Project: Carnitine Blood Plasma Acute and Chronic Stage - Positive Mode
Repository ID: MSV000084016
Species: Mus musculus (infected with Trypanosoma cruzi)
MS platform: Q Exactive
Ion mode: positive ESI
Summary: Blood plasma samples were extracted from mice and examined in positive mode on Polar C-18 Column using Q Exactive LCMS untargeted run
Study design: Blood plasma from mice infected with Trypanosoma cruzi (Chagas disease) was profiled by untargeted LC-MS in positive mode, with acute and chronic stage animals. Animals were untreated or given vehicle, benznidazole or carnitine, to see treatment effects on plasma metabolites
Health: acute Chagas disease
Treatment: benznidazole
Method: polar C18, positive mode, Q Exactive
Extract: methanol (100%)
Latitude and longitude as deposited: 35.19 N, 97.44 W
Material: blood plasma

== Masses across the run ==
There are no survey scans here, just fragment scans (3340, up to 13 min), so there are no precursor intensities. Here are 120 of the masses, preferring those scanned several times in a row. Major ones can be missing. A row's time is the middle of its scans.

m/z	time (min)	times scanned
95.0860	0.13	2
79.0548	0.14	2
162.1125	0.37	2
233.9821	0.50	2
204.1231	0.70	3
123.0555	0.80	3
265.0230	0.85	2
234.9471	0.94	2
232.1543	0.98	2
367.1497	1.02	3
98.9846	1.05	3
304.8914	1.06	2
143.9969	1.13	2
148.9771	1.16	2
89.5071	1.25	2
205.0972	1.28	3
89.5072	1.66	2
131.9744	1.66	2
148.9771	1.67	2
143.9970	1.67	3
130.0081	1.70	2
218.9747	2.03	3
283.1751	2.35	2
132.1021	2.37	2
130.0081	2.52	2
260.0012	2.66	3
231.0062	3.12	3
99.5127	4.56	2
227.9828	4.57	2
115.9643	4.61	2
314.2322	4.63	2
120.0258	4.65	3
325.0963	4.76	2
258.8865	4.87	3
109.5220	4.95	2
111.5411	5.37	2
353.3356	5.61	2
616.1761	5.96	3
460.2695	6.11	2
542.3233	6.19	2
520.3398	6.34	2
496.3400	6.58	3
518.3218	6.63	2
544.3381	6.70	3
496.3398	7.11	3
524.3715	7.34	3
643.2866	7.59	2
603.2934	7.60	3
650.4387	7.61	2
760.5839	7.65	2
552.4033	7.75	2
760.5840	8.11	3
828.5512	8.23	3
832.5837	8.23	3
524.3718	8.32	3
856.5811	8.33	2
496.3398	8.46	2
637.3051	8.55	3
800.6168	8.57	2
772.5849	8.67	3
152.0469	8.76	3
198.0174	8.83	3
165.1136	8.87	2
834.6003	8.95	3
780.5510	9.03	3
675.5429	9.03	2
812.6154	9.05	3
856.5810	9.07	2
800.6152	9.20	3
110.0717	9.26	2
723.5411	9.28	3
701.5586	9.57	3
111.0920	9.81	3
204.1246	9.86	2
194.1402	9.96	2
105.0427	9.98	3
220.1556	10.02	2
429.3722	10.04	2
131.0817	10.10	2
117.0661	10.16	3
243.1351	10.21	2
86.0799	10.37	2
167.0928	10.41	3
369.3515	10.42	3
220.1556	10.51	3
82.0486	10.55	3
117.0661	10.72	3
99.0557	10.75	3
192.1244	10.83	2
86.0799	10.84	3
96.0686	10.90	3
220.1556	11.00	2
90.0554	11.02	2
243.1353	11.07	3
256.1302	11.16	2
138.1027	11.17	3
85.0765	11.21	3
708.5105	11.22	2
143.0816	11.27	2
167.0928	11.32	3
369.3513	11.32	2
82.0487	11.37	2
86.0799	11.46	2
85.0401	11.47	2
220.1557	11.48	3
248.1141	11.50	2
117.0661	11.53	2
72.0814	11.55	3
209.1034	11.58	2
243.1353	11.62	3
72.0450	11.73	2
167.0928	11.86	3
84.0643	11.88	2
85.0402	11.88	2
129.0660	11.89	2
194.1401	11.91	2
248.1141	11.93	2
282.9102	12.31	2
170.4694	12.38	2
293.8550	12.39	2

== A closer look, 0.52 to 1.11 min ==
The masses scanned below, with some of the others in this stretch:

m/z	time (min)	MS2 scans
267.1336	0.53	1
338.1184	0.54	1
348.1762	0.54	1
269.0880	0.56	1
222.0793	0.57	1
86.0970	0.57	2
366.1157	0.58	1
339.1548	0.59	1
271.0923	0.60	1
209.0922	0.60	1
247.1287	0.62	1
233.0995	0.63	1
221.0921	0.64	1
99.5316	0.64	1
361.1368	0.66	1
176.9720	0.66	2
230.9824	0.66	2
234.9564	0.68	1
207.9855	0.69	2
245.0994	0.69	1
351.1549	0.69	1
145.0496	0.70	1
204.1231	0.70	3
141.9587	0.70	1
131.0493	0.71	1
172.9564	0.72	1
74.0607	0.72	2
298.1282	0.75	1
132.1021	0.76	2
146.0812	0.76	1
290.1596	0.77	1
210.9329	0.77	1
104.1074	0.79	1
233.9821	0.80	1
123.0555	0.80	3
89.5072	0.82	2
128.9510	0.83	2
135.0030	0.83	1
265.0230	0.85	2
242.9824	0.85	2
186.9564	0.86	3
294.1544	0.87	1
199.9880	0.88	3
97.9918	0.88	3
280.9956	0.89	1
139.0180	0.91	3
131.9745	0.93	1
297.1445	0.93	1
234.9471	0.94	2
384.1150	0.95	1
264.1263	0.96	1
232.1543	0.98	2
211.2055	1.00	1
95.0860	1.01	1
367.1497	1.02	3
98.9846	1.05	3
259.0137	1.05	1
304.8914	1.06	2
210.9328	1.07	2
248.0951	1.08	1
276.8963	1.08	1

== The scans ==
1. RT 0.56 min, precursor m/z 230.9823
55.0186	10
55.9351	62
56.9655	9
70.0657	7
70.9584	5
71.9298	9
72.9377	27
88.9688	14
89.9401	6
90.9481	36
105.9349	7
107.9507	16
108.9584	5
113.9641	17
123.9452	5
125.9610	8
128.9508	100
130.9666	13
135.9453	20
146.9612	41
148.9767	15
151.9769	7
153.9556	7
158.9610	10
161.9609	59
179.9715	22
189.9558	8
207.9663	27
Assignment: Likely inorganic or metal-containing ion.

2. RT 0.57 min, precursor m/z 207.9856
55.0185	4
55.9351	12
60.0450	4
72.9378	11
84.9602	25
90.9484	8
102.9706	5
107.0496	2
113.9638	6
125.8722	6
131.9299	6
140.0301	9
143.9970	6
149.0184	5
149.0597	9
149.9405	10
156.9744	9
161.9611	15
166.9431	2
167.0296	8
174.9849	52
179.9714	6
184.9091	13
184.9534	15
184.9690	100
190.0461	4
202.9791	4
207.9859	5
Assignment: Likely inorganic or metal-containing ion.

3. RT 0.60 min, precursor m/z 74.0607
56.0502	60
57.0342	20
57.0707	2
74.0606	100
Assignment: Best ion formula, uncertain: C3H8NO+.
Chance of each structure for C3H7NO [M+H]+: 2-aminoprop-2-en-1-ol, C=C(N)CO 0.15; N-Methylacetamide, CNC(C)=O 0.11; Propanamide, CCC(N)=O 0.09; 3-aminoprop-2-en-1-ol, NC=CCO 0.08; Aminoacetone, CC(=O)CN 0.07; something else 0.50
Peak formulas, by exact mass: 56.0502: C3H6N+ (H2O lost); 57.0342: C3H5O+ (NH3 lost); 74.0606: C3H8NO+ precursor

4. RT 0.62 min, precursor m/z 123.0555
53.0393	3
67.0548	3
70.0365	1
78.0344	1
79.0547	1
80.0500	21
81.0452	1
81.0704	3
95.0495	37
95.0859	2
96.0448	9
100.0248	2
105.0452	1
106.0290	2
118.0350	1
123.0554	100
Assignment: Ion formula C6H7N2O+; adduct and structure open.

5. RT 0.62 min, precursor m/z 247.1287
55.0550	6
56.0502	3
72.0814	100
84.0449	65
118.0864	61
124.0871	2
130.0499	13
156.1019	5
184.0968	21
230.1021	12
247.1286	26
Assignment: [M+H]+ of C10H18N2O5, probably gamma-glutamylvaline, CC(C)C(NC(=O)CCC(N)C(=O)O)C(=O)O.
Chance of each structure for C10H18N2O5 [M+H]+: gamma-glutamylvaline, CC(C)C(NC(=O)CCC(N)C(=O)O)C(=O)O 0.71; 2-amino-5-[[(1S)-1-carboxybutyl]amino]-5-oxopentanoic acid, CCCC(NC(=O)CCC(N)C(=O)O)C(=O)O 0.04; something else 0.25
Peak formulas, by exact mass: 55.0550: C4H7+ (C6H12N2O5 lost); 72.0814: C4H10N+ valine immonium; 84.0449: C4H6NO+ (C6H13NO4 lost); 118.0864: C5H12NO2+ (*NC(C(=O)O)C(C)C); 130.0499: C5H8NO3+ (*C(=O)CCC(N)C(=O)O); 156.1019: C8H14NO2+ (C2H5NO3 lost); 184.0968: C9H14NO3+ (CH5NO2 lost); 230.1021: C10H16NO5+ (NH3 lost); 247.1286: C10H19N2O5+ precursor

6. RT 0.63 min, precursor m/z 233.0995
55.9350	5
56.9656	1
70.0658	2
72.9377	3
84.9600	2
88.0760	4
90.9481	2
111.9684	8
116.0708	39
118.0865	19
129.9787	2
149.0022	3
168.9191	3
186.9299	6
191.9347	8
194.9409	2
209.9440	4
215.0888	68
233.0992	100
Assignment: Mass differences fit H2O to 215.0888. By mass alone: 116.0708 C5H10NO2+, 88.0760 C4H10NO+.

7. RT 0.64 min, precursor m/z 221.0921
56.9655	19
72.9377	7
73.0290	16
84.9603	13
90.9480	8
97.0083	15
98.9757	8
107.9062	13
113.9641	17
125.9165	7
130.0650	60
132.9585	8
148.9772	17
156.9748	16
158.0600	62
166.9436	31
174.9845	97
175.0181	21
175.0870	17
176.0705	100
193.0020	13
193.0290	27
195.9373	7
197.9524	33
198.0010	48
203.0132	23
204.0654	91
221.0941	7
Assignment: Ion C11H13N2O3+, likely [M+H]+ of C11H12N2O3; structure open. Much of the strong signal is not assigned to this ion.

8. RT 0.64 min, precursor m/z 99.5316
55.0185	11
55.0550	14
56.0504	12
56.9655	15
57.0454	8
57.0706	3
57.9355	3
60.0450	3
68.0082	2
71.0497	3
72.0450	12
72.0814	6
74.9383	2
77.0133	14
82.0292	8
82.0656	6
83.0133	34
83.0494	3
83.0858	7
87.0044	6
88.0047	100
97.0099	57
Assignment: No annotation.

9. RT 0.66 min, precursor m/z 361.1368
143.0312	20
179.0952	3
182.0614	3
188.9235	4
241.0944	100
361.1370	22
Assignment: Best ion formula, uncertain: C16H22N2NaO6+.
Peak formulas, by exact mass: 241.0944: C12H14N2NaO2+ (C4H8O4 lost); 361.1370: C16H22N2NaO6+ precursor

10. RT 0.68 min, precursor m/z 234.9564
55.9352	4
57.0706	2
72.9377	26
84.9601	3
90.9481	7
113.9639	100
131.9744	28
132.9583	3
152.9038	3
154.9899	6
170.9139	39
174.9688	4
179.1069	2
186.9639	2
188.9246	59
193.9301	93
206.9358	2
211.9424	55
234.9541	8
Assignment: Likely inorganic or metal-containing ion.

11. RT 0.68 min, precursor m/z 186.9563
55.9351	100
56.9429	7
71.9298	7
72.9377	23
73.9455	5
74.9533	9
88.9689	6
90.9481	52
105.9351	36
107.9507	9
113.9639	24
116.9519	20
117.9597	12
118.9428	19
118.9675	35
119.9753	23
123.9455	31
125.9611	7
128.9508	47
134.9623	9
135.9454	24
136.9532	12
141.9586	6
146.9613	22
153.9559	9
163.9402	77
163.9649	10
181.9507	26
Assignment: Likely inorganic or metal-containing ion.

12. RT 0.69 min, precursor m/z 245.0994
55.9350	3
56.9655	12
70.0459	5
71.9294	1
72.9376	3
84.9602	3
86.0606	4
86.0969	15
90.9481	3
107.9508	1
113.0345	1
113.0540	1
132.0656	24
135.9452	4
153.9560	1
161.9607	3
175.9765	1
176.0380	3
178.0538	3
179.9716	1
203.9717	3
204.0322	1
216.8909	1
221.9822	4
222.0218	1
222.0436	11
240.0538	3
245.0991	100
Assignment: By mass alone: 86.0969 C5H12N+. Possible markers: 86.0969 (leucine or isoleucine immonium).

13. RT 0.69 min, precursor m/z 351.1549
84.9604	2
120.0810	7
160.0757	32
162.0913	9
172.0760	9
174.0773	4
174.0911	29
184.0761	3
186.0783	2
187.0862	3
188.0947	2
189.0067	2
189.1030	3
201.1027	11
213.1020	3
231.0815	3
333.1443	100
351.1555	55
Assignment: Best ion formula, uncertain: C17H23N2O6+.
Peak formulas, by exact mass: 120.0810: C8H10N+; 160.0757: C10H10NO+ (C7H13NO5 lost); 162.0913: C10H12NO+ (C7H11NO5 lost); 172.0760: C11H10NO+ (C6H13NO5 lost); 174.0773: C7H12NO4+ (C10H11NO2 lost); 174.0911: C11H12NO+ (C6H11NO5 lost); 201.1027: C12H13N2O+ (C5H10O5 lost); 333.1443: C17H21N2O5+ (H2O lost); 351.1555: C17H23N2O6+ precursor

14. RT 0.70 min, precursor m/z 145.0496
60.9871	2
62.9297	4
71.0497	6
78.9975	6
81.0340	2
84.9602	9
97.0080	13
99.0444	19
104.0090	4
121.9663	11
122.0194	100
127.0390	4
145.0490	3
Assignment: Ion formula C6H9O4+; adduct and structure open. Much of the strong signal is not assigned to this ion.

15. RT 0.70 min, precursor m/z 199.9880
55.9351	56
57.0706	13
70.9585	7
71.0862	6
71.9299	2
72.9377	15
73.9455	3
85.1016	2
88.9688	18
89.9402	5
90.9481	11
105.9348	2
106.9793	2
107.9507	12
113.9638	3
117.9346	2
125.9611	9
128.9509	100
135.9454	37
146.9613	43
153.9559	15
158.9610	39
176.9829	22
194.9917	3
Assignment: Likely inorganic or metal-containing ion.

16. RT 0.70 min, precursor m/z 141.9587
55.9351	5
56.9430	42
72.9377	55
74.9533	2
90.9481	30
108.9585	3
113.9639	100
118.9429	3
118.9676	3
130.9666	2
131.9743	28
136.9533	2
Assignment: Likely inorganic or metal-containing ion.

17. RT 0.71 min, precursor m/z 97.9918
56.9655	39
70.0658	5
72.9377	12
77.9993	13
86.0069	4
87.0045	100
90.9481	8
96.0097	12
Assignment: Reads as magnesium adduct ion (MgC2H4NS+).

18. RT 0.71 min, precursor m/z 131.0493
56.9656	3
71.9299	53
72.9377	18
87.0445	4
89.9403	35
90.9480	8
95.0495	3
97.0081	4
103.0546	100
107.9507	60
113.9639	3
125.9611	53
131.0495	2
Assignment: [M+H-H2O]+ of C9H8O2; best candidate, uncertain: Cinnamic acid, O=C(O)C=Cc1ccccc1. Much of the strong signal is not assigned to this ion.

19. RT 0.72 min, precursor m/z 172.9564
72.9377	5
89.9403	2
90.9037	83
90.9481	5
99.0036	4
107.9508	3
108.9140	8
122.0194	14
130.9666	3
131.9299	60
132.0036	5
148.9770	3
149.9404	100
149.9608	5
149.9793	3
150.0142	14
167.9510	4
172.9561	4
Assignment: Likely inorganic or metal-containing ion.

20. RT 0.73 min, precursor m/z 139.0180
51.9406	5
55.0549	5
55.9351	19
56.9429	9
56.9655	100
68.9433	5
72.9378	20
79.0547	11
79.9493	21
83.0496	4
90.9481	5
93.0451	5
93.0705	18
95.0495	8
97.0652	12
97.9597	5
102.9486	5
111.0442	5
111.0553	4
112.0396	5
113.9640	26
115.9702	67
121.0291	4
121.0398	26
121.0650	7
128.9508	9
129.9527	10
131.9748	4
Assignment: Likely inorganic or metal-containing ion. This scan alone may not settle the call.

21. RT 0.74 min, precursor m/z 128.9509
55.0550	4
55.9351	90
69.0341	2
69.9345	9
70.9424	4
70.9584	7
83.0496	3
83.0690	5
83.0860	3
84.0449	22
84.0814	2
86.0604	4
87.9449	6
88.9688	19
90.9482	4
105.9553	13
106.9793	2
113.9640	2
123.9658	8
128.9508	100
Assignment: Likely inorganic or metal-containing ion.

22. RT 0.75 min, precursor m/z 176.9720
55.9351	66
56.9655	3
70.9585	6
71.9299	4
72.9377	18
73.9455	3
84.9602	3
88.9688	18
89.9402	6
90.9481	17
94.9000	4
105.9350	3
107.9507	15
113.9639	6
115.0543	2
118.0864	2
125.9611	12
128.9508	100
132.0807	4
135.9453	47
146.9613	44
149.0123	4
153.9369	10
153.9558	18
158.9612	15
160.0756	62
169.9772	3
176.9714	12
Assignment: Likely inorganic or metal-containing ion.

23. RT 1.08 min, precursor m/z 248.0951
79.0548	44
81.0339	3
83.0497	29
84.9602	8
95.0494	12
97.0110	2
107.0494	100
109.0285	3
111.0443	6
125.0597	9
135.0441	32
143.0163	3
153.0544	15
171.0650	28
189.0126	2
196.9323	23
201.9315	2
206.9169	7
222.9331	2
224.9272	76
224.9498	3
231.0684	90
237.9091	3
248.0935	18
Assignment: Ion formula C10H18NO4S+; adduct and structure open.
Peak formulas, by exact mass: 79.0548: C6H7+ (C4H11NO4S lost); 83.0497: C5H7O+ (C5H11NO3S lost); 95.0494: C6H7O+ (C4H11NO3S lost); 107.0494: C7H7O+; 111.0443: C6H7O2+ (C4H11NO2S lost); 125.0597: C7H9O2+ (C3H9NO2S lost); 135.0441: C8H7O2+; 153.0544: C8H9O3+; 171.0650: C8H11O4+ (C2H7NS lost); 231.0684: C10H15O4S+ (NH3 lost); 248.0935: C10H18NO4S+ precursor

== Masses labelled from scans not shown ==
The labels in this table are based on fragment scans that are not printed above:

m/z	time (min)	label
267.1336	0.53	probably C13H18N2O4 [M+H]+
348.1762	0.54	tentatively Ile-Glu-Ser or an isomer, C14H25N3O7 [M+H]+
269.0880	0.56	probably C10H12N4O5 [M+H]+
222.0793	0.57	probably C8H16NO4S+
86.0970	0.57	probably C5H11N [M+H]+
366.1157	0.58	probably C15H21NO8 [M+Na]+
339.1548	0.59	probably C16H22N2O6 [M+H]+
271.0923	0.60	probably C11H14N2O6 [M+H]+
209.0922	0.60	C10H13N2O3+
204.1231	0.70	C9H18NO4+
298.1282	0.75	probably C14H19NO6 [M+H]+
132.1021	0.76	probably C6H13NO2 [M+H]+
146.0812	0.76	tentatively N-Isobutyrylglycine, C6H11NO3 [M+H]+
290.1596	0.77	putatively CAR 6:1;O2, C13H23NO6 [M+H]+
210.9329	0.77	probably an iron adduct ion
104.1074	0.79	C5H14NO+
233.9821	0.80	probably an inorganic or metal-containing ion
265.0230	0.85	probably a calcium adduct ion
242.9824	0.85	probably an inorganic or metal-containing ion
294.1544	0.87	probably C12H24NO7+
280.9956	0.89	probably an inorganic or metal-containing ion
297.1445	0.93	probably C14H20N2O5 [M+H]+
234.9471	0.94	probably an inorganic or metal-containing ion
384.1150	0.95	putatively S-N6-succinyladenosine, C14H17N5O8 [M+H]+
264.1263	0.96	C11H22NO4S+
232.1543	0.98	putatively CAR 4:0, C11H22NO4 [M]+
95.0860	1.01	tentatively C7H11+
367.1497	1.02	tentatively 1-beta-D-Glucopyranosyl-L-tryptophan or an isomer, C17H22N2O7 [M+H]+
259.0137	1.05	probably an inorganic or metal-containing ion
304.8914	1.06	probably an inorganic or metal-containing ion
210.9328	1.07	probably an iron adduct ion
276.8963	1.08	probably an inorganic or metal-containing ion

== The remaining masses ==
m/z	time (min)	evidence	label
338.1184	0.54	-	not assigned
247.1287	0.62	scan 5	likely gamma-glutamylvaline, C10H18N2O5 [M+H]+
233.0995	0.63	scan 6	not assigned
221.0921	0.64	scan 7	probably C11H12N2O3 [M+H]+ (the spectrum may be mixed)
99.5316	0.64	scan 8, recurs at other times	not assigned (perhaps background, or a peak's tail)
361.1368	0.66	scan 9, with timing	probably [M+Na]+ of the molecule that gives 339.1548 (C16H22N2O6)
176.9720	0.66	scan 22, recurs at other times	probably an inorganic or metal-containing ion (perhaps background, or a peak's tail)
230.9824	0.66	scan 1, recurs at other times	probably an inorganic or metal-containing ion (perhaps background, or a peak's tail)
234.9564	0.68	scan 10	probably an inorganic or metal-containing ion
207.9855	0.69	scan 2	probably an inorganic or metal-containing ion
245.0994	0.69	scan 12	not assigned
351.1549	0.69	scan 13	tentatively C17H23N2O6+
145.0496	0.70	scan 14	probably C6H9O4+ (the spectrum may be mixed)
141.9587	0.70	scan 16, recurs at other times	probably an inorganic or metal-containing ion (perhaps background, or a peak's tail)
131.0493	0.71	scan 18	tentatively Cinnamic acid, C9H8O2 [M+H-H2O]+ (the spectrum may be mixed)
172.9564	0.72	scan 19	probably an inorganic or metal-containing ion
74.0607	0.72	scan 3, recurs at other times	tentatively C3H8NO+ (perhaps background, or a peak's tail)
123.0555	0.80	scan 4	probably C6H7N2O+
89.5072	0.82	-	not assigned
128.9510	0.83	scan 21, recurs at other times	probably an inorganic or metal-containing ion (perhaps background, or a peak's tail)
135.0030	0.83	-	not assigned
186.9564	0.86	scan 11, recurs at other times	probably an inorganic or metal-containing ion (perhaps background, or a peak's tail)
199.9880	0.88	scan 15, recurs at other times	probably an inorganic or metal-containing ion (perhaps background, or a peak's tail)
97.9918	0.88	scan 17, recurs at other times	probably a magnesium adduct ion (perhaps background, or a peak's tail)
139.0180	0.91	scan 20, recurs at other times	probably an inorganic or metal-containing ion (perhaps background, or a peak's tail)
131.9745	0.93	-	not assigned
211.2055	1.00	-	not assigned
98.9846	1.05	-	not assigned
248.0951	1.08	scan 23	C10H18NO4S+

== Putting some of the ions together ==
- At 0.59 min, 2 masses probably come from one molecule, C16H22N2O6: 339.1548 [M+H]+ and 361.1368 [M+Na]+.